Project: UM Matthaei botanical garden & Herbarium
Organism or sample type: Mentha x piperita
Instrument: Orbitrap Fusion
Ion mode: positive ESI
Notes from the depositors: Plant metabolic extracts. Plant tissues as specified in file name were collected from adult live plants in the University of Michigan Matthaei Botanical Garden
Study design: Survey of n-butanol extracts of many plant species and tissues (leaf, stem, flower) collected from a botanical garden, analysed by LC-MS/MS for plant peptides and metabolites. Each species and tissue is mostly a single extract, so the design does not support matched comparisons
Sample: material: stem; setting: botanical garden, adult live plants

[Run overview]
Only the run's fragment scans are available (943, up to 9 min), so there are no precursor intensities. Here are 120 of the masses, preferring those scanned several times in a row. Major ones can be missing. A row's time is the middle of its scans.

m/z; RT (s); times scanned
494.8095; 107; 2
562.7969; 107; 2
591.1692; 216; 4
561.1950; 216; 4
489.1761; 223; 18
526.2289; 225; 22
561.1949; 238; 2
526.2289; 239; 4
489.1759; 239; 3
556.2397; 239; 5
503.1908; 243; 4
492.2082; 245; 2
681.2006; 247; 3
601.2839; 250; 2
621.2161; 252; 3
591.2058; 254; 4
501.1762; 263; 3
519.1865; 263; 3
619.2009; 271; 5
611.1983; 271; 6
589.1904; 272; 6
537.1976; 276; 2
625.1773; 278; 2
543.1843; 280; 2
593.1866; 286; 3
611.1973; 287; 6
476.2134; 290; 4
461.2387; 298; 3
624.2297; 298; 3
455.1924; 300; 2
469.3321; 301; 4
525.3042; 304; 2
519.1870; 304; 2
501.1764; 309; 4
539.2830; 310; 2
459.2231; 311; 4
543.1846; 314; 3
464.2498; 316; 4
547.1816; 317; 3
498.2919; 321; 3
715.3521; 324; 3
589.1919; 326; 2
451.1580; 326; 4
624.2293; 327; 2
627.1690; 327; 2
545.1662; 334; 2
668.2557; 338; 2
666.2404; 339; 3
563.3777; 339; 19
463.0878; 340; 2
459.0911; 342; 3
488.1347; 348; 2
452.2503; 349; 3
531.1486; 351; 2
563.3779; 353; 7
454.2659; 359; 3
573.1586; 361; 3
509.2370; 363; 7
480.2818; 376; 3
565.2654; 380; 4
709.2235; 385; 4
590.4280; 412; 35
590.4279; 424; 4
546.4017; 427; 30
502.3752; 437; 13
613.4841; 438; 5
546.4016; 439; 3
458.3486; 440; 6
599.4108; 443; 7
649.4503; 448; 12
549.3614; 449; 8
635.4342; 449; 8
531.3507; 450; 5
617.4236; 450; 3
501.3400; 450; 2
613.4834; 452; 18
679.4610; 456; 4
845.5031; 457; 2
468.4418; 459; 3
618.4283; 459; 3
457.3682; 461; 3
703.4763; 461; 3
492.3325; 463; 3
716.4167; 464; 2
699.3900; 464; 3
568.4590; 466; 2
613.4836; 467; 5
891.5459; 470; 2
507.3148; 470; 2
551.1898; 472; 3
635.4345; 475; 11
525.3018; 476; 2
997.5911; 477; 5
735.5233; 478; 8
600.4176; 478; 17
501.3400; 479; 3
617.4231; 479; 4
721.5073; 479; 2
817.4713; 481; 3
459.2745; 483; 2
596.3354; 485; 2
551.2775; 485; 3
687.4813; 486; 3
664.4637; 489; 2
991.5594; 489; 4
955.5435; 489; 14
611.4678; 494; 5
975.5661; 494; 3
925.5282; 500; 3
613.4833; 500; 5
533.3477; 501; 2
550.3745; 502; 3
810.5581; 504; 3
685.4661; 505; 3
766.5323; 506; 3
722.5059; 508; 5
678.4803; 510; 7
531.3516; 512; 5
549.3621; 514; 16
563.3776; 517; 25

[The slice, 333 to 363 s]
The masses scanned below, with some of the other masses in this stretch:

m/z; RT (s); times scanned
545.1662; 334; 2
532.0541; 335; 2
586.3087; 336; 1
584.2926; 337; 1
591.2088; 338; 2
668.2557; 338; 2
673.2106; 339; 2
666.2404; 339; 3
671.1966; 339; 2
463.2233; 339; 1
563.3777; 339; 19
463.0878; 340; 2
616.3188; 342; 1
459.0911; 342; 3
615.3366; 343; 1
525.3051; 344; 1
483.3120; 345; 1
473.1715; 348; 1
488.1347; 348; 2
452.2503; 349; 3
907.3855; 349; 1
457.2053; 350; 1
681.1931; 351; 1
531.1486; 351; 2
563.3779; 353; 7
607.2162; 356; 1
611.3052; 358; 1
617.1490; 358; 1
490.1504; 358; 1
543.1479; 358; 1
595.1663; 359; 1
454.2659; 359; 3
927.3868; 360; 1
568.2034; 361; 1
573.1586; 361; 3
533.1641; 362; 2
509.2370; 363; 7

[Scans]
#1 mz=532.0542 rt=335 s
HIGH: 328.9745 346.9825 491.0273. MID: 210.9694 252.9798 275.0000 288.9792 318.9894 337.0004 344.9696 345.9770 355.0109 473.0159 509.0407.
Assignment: Mass differences fit C8H13NO5 to 328.9745.

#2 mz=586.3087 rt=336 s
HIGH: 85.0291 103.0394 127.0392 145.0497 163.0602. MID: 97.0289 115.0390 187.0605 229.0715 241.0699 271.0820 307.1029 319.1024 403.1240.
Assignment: Ion C25H48NO14+, likely [M+NH4]+ of C25H44O14; structure open. Estimated probability 0.97.

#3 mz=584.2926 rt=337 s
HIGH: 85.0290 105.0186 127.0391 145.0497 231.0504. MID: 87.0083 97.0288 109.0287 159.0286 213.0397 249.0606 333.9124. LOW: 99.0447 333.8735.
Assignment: By mass alone: 145.0497 C6H9O4+, 127.0391 C6H7O3+, 109.0287 C6H5O2+, 105.0186 C3H5O4+, 85.0290 C4H5O2+.

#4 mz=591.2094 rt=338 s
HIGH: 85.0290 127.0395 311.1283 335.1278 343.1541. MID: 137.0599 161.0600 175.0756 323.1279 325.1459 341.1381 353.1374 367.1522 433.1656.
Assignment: Ion C29H35O13+, likely [M+H]+ of C29H34O13; structure open. Estimated probability 0.94.

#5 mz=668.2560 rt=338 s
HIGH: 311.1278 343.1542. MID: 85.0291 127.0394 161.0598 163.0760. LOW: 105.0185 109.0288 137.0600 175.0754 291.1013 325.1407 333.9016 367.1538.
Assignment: Ion C31H42NO15+, likely [M+NH4]+ of C31H38O15; structure open. Estimated probability 0.95.

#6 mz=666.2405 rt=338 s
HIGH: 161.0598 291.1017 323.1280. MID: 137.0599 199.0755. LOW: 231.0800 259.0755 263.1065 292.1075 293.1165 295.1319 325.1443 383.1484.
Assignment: Ion C31H40NO15+, likely [M+NH4]+ of C31H36O15; structure open. Estimated probability 0.96. Likely class: 2-arylbenzofuran flavonoids.
Possible structures for C31H36O15 [M+NH4]+ (probability):
COc1cc(C2Oc3c(OC)cc(C=CCOC4OC(COC(=O)CC(=O)O)C(O)C(O)C4O)cc3C2COC(C)=O)ccc1O (in silico): 0.14
other: 0.86

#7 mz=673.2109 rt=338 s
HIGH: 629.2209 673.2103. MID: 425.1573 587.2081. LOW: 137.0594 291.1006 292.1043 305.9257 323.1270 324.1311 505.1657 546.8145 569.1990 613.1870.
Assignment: Comes out with scan 5, and the two masses fit one molecule, C31H38O15, as [M+NH4]+ there and [M+Na]+ here. The ion is then C31H38NaO15+.

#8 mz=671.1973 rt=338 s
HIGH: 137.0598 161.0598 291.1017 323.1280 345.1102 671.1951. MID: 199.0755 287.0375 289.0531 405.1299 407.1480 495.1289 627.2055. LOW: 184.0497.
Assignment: Elutes with scan 6, and the two masses fit one molecule, C31H36O15, as [M+NH4]+ there and [M+Na]+ here. That would make the ion C31H36NaO15+.

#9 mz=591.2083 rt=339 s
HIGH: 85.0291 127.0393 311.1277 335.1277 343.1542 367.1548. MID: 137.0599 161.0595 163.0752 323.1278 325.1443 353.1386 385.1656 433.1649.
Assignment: Ion C29H35O13+, likely [M+H]+ of C29H34O13; structure open. Estimated probability 0.95.

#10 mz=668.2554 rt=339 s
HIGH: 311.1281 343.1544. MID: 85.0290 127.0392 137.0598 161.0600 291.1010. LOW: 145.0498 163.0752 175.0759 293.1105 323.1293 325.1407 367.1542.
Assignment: Ion C31H42NO15+, likely [M+NH4]+ of C31H38O15; structure open. Estimated probability 0.95.

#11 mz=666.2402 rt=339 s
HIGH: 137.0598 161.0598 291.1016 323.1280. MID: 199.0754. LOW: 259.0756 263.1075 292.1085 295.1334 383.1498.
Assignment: Assigned ions: 323.1280 C20H19O4+, 291.1016 C19H15O3+. Ion C31H40NO15+, likely [M+NH4]+ of C31H36O15; structure open. Estimated probability 0.96. Likely class: 2-arylbenzofuran flavonoids.
Possible structures for C31H36O15 [M+NH4]+ (probability):
COc1cc(C2Oc3c(OC)cc(C=CCOC4OC(COC(=O)CC(=O)O)C(O)C(O)C4O)cc3C2COC(C)=O)ccc1O (in silico): 0.14
other: 0.86

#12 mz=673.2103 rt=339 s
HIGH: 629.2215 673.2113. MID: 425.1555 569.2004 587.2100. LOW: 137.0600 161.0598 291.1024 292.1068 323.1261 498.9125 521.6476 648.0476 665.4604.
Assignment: Appears at about the same time as scan 5, and the two masses fit one molecule, C31H38O15, as [M+NH4]+ there and [M+Na]+ here. The ion is then C31H38NaO15+.

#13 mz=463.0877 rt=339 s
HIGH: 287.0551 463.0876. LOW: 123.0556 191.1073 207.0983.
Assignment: Tentatively Luteolin 7-glucuronide, O=C(O)C1OC(Oc2cc(O)c3c(=O)cc(-c4ccc(O)c(O)c4)oc3c2)C(O)C(O)C1O or a related isomer (C21H18O12, [M+H]+). Estimated probability 0.65.
Possible structures (probability):
Luteolin 7-glucuronide, O=C(O)C1OC(Oc2cc(O)c3c(=O)cc(-c4ccc(O)c(O)c4)oc3c2)C(O)C(O)C1O as [M+H]+: 0.13
Scutellarein-7-glucuronide, O=C(O)C1OC(Oc2cc3oc(-c4ccc(O)cc4)cc(=O)c3c(O)c2O)C(O)C(O)C1O as [M+H]+: 0.13
O=C(O)C1OC(Oc2cc(O)c3cc(O)c(-c4ccc(O)c(O)c4)[o+]c3c2)C(O)C(O)C1O as [M]+: 0.08
O=C(O)C1OC(Oc2cc3c(O)cc(O)cc3[o+]c2-c2ccc(O)c(O)c2)C(O)C(O)C1O as [M]+: 0.05
other: 0.61

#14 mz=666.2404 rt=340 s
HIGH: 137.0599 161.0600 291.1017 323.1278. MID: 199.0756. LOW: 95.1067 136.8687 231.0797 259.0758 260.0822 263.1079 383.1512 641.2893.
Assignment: Ion C31H40NO15+, likely [M+NH4]+ of C31H36O15; structure open. Estimated probability 0.96.
Possible structures for C31H36O15 [M+NH4]+ (probability):
COc1cc(C2Oc3c(OC)cc(C=CCOC4OC(COC(=O)CC(=O)O)C(O)C(O)C4O)cc3C2COC(C)=O)ccc1O (in silico): 0.14
other: 0.86

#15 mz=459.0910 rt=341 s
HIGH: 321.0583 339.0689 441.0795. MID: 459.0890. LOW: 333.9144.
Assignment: Fragment formulas: 441.0795 C20H18NaO10+, 321.0583 C13H14NaO8+. Ion C20H20NaO11+, likely [M+Na]+ of C20H20O11; structure open. Estimated probability 0.99.

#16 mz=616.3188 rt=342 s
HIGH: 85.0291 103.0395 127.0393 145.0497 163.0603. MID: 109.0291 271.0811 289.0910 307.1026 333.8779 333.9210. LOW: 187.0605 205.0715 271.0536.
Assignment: Best ion formula, uncertain: C26H50NO15+. Estimated probability 0.61.

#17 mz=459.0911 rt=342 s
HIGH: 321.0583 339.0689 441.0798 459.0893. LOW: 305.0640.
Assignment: Ion C20H20NaO11+, likely [M+Na]+ of C20H20O11; structure open. Estimated probability 0.99.

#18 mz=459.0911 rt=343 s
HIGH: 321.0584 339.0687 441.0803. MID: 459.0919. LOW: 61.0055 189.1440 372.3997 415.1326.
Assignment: Assigned ions: 441.0803 C20H18NaO10+, 339.0687 C13H16NaO9+, 321.0584 C13H14NaO8+. Ion C20H20NaO11+, likely [M+Na]+ of C20H20O11; structure open. Estimated probability 0.99.

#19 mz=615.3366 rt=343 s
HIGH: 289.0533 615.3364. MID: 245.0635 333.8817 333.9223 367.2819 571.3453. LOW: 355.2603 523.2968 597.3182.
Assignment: Ion C29H52NaO12+, likely [M+Na]+ of C29H52O12; structure open. Estimated probability 0.86.

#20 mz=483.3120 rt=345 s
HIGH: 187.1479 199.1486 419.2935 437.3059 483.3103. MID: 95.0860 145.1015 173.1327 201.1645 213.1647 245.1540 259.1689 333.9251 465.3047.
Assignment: Best ion formula, uncertain: C30H43O5+. A better scan would help confirm this. Estimated probability 0.73.

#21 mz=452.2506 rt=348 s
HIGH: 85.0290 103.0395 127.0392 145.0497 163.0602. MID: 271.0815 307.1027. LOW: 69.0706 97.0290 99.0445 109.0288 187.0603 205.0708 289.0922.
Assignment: Ion C20H38NO10+, likely [M+NH4]+ of C20H34O10; structure open. Estimated probability 0.99.
Possible structures for C20H34O10 [M+NH4]+ (probability):
C=CC(CCCCC)OC1OC(COC(=O)CC(C)(O)CC(=O)O)C(O)C(O)C1O (in silico): 0.16
other: 0.84

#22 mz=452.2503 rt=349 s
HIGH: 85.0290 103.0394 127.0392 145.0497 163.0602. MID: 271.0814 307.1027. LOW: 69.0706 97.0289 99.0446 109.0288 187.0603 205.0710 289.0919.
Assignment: Ion C20H38NO10+, likely [M+NH4]+ of C20H34O10; structure open. Estimated probability 0.99. Likely class: Saccharolipids.
Possible structures for C20H34O10 [M+NH4]+ (probability):
C=CC(CCCCC)OC1OC(COC(=O)CC(C)(O)CC(=O)O)C(O)C(O)C1O (in silico): 0.16
other: 0.84

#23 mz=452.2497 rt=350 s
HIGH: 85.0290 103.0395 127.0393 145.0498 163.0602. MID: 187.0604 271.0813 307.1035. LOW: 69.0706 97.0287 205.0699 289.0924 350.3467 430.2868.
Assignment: Assigned product ions: 163.0602 C6H11O5+, 145.0498 C6H9O4+, 127.0393 C6H7O3+. Ion C20H38NO10+, likely [M+NH4]+ of C20H34O10; structure open. Estimated probability 0.99.
Possible structures for C20H34O10 [M+NH4]+ (probability):
C=CC(CCCCC)OC1OC(COC(=O)CC(C)(O)CC(=O)O)C(O)C(O)C1O (in silico): 0.16
other: 0.84

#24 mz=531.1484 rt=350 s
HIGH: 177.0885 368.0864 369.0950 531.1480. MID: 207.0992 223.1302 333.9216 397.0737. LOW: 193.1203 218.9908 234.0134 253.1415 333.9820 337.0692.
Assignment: Fragments: 369.0950 C18H18NaO7+, 177.0885 C9H14NaO2+. Best ion formula, uncertain: C24H28NaO12+. Estimated probability 0.79.

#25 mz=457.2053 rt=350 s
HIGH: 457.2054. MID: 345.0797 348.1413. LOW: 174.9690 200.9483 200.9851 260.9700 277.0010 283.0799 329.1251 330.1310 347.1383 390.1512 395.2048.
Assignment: Comes out with scan 21, and the two masses fit one molecule, C20H34O10, as [M+NH4]+ there and [M+Na]+ here. The ion is then C20H34NaO10+.

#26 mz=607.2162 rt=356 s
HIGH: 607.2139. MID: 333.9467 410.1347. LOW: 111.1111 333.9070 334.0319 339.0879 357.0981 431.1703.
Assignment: Ion C31H36NaO11+, likely [M+Na]+ of C31H36O11; structure open. A better scan would help confirm this. Estimated probability 0.82.

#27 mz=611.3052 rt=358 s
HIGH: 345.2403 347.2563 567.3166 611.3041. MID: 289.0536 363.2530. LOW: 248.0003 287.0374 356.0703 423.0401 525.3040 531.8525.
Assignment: Ion C29H48NaO12+, likely [M+Na]+ of C29H48O12; structure open. Estimated probability 0.95.

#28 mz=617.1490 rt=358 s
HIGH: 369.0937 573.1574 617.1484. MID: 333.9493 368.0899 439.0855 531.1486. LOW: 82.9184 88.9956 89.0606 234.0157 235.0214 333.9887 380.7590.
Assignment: Fragment formulas: 573.1574 C26H30NaO13+, 531.1486 C24H28NaO12+, 439.0855 C17H20NaO12+, 235.0214 C9H8NaO6+, 89.0606 C4H9O2+. The ion is C27H30NaO15+. Estimated probability 0.91.

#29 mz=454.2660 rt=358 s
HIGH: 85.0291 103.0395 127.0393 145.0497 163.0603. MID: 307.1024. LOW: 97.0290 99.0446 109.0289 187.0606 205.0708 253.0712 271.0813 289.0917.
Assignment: Fragment formulas: 187.0606 C8H11O5+, 163.0603 C6H11O5+, 145.0497 C6H9O4+, 127.0393 C6H7O3+, 103.0395 C4H7O3+, 85.0291 C4H5O2+. Ion C20H40NO10+, likely [M+NH4]+ of C20H36O10; structure open. Estimated probability 0.99.
Possible structures for C20H36O10 [M+NH4]+ (probability):
CCCCCC(CC)OC1OC(COC(=O)CC(C)(O)CC(=O)O)C(O)C(O)C1O: 0.16
CCCCCCCCOC1OC(COC(=O)CC(C)(O)CC(=O)O)C(O)C(O)C1O (in silico): 0.03
other: 0.81

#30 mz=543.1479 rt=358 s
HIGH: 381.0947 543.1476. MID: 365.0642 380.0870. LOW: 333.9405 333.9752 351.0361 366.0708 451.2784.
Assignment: Ion C25H28NaO12+, likely [M+Na]+ of C25H28O12; structure open. Estimated probability 0.94.
Possible structures for C25H28O12 [M+Na]+ (probability):
COc1ccc(-c2oc3cc(OC)c(OC)c(OC4OC(CO)C(O)C(O)C4O)c3c(=O)c2OC)cc1 (in silico): 0.08
COc1cc(O)c2c(=O)c(OC)c(-c3cc(C)c(OC)cc3OC3OC(CO)C(O)C(O)C3O)oc2c1: 0.03
other: 0.89

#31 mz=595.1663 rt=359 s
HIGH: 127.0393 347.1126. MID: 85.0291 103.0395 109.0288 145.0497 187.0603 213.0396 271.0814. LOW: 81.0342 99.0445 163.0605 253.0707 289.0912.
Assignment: The ion is C27H31O15+. Estimated probability 1.00.

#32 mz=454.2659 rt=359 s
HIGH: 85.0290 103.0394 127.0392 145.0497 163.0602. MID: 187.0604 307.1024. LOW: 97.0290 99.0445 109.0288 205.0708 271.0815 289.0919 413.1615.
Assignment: Assigned product ions: 163.0602 C6H11O5+, 145.0497 C6H9O4+, 127.0392 C6H7O3+, 103.0394 C4H7O3+. Ion C20H40NO10+, likely [M+NH4]+ of C20H36O10; structure open. Estimated probability 0.99. Likely class: Saccharolipids.
Possible structures for C20H36O10 [M+NH4]+ (probability):
CCCCCC(CC)OC1OC(COC(=O)CC(C)(O)CC(=O)O)C(O)C(O)C1O: 0.16
CCCCCCCCOC1OC(COC(=O)CC(C)(O)CC(=O)O)C(O)C(O)C1O (in silico): 0.03
other: 0.81

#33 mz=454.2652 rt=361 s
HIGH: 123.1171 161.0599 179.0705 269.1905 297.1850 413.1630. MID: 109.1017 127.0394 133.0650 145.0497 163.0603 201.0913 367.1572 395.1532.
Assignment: Ion C20H40NO10+, likely [M+NH4]+ of C20H36O10; structure open. A better scan would help confirm this. Estimated probability 0.92.
Possible structures for C20H36O10 [M+NH4]+ (probability):
CCCCCC(CC)OC1OC(COC(=O)CC(C)(O)CC(=O)O)C(O)C(O)C1O: 0.15
CCCCCCCCOC1OC(COC(=O)CC(C)(O)CC(=O)O)C(O)C(O)C1O (in silico): 0.03
other: 0.82

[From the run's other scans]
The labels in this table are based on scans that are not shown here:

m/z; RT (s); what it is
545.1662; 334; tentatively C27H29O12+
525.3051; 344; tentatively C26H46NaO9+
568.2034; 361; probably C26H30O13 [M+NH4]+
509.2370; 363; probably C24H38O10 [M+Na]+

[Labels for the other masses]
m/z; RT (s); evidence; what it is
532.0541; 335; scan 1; no label
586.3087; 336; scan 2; probably C25H44O14 [M+NH4]+
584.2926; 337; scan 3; no label
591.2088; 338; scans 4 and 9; probably C29H34O13 [M+H]+
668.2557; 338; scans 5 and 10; probably C31H38O15 [M+NH4]+
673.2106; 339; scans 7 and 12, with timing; probably [M+Na]+ of the molecule that gives 668.2557 (C31H38O15)
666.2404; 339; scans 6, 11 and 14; probably C31H36O15 [M+NH4]+
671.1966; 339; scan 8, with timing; probably [M+Na]+ of the molecule that gives 666.2404 (C31H36O15)
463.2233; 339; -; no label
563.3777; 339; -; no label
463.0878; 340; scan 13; tentatively Luteolin 7-glucuronide or an isomer, C21H18O12 [M+H]+
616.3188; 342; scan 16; tentatively C26H50NO15+
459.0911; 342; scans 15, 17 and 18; probably C20H20O11 [M+Na]+
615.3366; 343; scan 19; probably C29H52O12 [M+Na]+
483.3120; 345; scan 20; tentatively C30H43O5+
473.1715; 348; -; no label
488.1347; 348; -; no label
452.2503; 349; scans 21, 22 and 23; probably C20H34O10 [M+NH4]+
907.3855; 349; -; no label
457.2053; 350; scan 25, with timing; probably [M+Na]+ of the molecule that gives 452.2503 (C20H34O10)
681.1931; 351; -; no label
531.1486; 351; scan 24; tentatively C24H28NaO12+
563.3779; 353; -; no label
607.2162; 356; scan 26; probably C31H36O11 [M+Na]+
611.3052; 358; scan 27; probably C29H48O12 [M+Na]+
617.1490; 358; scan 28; C27H30NaO15+
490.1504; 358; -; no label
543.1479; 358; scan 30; probably C25H28O12 [M+Na]+
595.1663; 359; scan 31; C27H31O15+
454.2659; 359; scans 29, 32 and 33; probably C20H36O10 [M+NH4]+
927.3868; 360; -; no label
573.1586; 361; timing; probably [M+Na]+ of the molecule that gives 568.2034 (C26H30O13)
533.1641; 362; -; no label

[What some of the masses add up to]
- At 338 s, 2 masses probably come from one molecule, C31H38O15: 668.2557 [M+NH4]+ and 673.2106 [M+Na]+.
- At 339 s, 2 masses probably come from one molecule, C31H36O15: 666.2404 [M+NH4]+ and 671.1966 [M+Na]+.
- At 349 s, 2 masses probably come from one molecule, C20H34O10: 452.2503 [M+NH4]+ and 457.2053 [M+Na]+.
- At 361 s, 2 masses probably come from one molecule, C26H30O13: 568.2034 [M+NH4]+ and 573.1586 [M+Na]+.